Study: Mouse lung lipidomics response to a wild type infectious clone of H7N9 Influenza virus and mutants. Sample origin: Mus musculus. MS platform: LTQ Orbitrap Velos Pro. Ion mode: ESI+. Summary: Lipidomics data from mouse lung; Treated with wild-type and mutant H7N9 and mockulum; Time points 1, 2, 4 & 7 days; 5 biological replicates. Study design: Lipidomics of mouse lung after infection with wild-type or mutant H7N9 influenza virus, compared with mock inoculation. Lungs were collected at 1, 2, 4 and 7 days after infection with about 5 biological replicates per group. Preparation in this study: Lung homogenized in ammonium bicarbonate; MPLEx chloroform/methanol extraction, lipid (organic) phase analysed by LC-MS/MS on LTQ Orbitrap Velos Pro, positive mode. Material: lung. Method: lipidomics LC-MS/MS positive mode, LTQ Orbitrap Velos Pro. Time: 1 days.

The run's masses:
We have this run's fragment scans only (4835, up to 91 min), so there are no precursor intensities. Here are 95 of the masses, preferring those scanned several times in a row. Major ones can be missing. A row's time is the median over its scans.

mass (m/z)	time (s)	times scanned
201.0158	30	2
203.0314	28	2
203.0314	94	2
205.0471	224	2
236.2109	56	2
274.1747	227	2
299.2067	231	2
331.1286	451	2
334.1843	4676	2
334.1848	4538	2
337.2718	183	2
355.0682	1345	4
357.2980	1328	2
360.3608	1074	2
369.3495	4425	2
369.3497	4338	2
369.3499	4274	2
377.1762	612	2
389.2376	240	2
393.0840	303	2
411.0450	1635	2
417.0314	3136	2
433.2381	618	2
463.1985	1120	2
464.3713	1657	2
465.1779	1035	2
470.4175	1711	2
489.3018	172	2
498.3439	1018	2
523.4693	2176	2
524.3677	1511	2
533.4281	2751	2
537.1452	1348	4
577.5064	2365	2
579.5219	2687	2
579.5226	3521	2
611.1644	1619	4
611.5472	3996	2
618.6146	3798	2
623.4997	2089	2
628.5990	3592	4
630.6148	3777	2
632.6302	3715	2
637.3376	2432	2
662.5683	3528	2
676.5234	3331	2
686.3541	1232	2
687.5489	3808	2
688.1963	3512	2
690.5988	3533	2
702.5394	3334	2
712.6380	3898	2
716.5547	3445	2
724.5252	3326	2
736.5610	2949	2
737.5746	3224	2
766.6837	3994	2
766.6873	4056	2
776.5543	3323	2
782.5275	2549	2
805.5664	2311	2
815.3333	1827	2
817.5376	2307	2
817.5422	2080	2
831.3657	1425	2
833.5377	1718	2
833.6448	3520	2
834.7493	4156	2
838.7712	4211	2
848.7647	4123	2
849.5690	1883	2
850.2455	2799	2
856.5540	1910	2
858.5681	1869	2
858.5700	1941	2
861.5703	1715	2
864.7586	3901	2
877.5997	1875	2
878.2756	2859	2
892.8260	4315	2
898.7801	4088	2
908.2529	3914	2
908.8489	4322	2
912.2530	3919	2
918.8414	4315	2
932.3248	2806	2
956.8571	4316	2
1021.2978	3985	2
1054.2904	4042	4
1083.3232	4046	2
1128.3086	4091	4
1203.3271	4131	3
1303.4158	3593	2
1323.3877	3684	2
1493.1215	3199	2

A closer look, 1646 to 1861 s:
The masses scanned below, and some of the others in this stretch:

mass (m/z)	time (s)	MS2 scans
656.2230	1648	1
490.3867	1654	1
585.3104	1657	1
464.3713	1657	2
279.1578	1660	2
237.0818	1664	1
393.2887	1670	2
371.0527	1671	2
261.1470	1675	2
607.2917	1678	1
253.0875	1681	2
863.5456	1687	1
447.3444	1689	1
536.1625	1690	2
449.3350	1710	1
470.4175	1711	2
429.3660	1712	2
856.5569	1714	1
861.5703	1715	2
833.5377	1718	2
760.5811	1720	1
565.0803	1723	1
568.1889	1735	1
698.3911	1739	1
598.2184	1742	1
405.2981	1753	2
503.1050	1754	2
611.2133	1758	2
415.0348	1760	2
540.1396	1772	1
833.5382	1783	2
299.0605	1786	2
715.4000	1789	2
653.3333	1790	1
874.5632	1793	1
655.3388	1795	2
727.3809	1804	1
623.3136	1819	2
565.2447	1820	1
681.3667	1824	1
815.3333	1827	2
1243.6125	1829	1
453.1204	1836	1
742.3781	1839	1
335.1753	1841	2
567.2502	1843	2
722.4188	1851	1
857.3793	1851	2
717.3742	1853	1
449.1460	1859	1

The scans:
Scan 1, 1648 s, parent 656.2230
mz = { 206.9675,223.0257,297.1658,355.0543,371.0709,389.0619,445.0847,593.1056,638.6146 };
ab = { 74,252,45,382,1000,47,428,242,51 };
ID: Ranked ion formulas (unconfirmed): C32H38N3O10S+, score 0.09.

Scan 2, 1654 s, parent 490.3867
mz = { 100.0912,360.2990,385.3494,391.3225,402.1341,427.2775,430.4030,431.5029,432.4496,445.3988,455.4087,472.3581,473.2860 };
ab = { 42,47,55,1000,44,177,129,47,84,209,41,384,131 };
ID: Ion formula probably C30H52NO4+.
Peaks:
- 391.3225: C28H41N+•
Ranked candidates for C30H48O4 [M+NH4]+:
- 11% Hederagenin, CC1(C)CCC2(C(=O)O)CCC3(C)C(=CCC4C5(C)CCC(O)C(C)(CO)C5CCC43C)C2C1
- 4% Maslinic acid, CC1(C)CCC2(C(=O)O)CCC3(C)C(=CCC4C5(C)CC(O)C(O)C(C)(C)C5CCC43C)C2C1
- 3% Corosolic acid, CC1CCC2(C(=O)O)CCC3(C)C(=CCC4C5(C)CC(O)C(O)C(C)(C)C5CCC43C)C2C1C
- 82% other

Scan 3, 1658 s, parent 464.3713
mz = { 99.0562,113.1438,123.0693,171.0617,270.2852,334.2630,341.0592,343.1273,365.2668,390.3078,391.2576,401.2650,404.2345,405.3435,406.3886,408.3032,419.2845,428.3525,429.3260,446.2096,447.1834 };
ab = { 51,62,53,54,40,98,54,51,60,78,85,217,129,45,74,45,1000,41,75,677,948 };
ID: Ion formula probably C28H50NO4+. This scan alone may not settle the call. Much of the strong signal is not assigned to this ion.

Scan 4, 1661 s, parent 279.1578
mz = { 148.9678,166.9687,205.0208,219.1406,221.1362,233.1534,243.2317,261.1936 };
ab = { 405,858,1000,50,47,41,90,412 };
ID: The ion is C16H23O4+. This scan alone may not settle the call. Much of the strong signal is not assigned to this ion.

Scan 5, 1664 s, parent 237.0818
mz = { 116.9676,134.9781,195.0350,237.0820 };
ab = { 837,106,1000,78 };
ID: Likely inorganic or metal-containing ion.

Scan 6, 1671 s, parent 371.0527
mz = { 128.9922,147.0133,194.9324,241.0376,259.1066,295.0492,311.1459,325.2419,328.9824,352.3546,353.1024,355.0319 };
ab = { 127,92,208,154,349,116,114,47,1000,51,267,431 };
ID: Likely metal adduct ion. This scan alone may not settle the call.

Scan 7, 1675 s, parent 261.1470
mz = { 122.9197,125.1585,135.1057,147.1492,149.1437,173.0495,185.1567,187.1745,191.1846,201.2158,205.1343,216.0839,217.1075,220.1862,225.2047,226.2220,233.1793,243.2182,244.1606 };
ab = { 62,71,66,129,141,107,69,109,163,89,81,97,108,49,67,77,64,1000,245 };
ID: Ion formula probably C16H21O3+. Another ion of the same compound would help confirm this. Much of the strong signal is not assigned to this ion.

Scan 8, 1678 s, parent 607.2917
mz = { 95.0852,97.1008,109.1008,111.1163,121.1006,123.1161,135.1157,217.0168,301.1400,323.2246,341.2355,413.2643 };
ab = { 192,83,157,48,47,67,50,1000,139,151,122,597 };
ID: By mass alone: 123.1161 C9H15+, 109.1008 C8H13+, 97.1008 C7H13+, 95.0852 C7H11+.

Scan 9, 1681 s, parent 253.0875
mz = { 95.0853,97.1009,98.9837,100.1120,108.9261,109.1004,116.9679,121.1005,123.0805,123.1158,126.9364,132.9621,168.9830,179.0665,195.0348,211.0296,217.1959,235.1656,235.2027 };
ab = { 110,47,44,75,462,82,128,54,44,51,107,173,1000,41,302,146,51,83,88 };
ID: By mass alone: 123.1158 C9H15+, 121.1005 C9H13+, 109.1004 C8H13+, 95.0853 C7H11+.

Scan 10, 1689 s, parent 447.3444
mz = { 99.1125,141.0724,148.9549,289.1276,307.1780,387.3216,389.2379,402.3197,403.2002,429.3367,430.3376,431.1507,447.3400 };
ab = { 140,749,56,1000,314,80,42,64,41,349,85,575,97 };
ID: Ion formula probably C28H47O4+. Much of the strong signal is not assigned to this ion.

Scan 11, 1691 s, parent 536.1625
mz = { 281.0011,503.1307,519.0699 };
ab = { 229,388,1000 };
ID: Likely siloxane background ion. This scan alone may not settle the call.

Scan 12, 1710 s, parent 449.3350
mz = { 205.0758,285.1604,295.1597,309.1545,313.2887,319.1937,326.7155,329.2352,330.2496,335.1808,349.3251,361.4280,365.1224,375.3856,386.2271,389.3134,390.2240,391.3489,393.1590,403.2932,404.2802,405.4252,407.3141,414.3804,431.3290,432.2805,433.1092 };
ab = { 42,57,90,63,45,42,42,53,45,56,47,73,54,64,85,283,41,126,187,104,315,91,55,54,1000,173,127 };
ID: Ion formula probably C26H45N2O4+.

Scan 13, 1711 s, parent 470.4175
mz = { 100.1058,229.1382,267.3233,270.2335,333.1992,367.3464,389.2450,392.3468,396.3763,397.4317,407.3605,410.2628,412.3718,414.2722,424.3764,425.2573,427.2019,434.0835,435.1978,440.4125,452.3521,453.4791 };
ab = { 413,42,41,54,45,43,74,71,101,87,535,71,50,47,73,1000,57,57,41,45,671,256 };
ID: Ion formula probably C28H56NO4+. Much of the strong signal is not assigned to this ion.

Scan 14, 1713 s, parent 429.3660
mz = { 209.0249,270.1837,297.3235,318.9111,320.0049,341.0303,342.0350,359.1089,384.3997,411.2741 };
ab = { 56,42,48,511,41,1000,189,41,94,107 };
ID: Likely siloxane background ion. This scan alone may not settle the call.

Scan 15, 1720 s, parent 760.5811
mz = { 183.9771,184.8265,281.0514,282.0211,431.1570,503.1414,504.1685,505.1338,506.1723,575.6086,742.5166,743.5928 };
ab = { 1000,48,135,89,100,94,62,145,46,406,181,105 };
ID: The ion is C42H83NO8P+.

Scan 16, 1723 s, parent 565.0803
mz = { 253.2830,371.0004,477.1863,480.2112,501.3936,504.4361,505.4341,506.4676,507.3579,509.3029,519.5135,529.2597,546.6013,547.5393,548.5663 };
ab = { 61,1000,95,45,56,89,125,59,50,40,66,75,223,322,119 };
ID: [M+H]+ of C16H26N2O16P2; a weak lead is dTDP-D-glucose, Cc1cn(C2CC(O)C(COP(=O)(O)OP(=O)(O)OC3OC(CO)C(O)C(O)C3O)O2)c(=O)[nH]c1=O or something close to it.
Peaks:
- 371.0004: C10H12O13P+

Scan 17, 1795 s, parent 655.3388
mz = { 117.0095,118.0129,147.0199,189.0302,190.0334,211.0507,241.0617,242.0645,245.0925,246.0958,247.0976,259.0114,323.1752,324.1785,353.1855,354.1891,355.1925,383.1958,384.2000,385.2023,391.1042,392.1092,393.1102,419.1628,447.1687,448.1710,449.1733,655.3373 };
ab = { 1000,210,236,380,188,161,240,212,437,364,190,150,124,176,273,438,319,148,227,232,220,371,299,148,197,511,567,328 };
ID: No annotation.

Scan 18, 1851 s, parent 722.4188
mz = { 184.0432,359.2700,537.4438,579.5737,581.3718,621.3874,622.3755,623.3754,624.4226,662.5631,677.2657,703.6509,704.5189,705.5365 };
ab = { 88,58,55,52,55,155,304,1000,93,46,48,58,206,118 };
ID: Ion formula probably C38H56N7O7+.
Peaks:
- 623.3754: C35H51N4O6+ (C3H5N3O lost)
- 624.4226: C34H54N7O4+ (C4H2O3 lost)

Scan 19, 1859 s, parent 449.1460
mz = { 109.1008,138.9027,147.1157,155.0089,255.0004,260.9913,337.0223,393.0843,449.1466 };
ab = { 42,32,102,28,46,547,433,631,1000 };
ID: Precursor loses C4H8 to 393.0843. By mass alone: 147.1157 C11H15+, 109.1008 C8H13+.

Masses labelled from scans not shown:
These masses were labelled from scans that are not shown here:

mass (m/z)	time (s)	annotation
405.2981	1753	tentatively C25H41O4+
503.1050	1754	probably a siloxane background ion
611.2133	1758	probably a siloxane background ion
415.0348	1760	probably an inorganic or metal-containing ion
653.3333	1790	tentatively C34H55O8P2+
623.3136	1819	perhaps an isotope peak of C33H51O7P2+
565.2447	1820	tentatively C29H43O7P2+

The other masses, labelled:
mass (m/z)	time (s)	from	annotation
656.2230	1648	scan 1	unassigned
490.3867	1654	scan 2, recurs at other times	tentatively C30H52NO4+ (perhaps background, or a peak's tail)
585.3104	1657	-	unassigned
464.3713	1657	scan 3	tentatively C28H50NO4+ (the spectrum may be mixed)
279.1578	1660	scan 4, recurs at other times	probably C16H23O4+ (the spectrum may be mixed) (perhaps background, or a peak's tail)
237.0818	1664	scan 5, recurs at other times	probably an inorganic or metal-containing ion (perhaps background, or a peak's tail)
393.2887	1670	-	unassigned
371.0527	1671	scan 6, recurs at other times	probably a metal adduct ion (perhaps background, or a peak's tail)
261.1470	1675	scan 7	tentatively C16H21O3+ (the spectrum may be mixed)
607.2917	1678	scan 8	unassigned
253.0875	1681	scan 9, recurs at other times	unassigned (perhaps background, or a peak's tail)
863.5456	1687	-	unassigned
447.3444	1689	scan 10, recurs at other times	tentatively C28H47O4+ (the spectrum may be mixed) (perhaps background, or a peak's tail)
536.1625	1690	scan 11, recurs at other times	probably a siloxane background ion (perhaps background, or a peak's tail)
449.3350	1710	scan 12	tentatively C26H45N2O4+
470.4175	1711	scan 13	tentatively C28H56NO4+ (the spectrum may be mixed)
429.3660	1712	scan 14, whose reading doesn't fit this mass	unassigned
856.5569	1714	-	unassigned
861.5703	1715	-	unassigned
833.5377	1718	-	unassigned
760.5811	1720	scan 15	probably C42H83NO8P+
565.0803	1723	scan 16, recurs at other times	tentatively dTDP-D-glucose or an isomer, C16H26N2O16P2 [M+H]+ (perhaps background, or a peak's tail)
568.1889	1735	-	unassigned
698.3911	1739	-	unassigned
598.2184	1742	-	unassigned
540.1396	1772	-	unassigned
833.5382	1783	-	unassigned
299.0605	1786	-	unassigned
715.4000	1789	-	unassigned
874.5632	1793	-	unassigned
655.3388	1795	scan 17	unassigned
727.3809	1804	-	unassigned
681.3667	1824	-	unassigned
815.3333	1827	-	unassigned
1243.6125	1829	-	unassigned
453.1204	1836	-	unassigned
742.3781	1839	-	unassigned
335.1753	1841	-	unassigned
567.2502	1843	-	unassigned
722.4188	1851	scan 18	tentatively C38H56N7O7+
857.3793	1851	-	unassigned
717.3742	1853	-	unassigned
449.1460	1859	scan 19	unassigned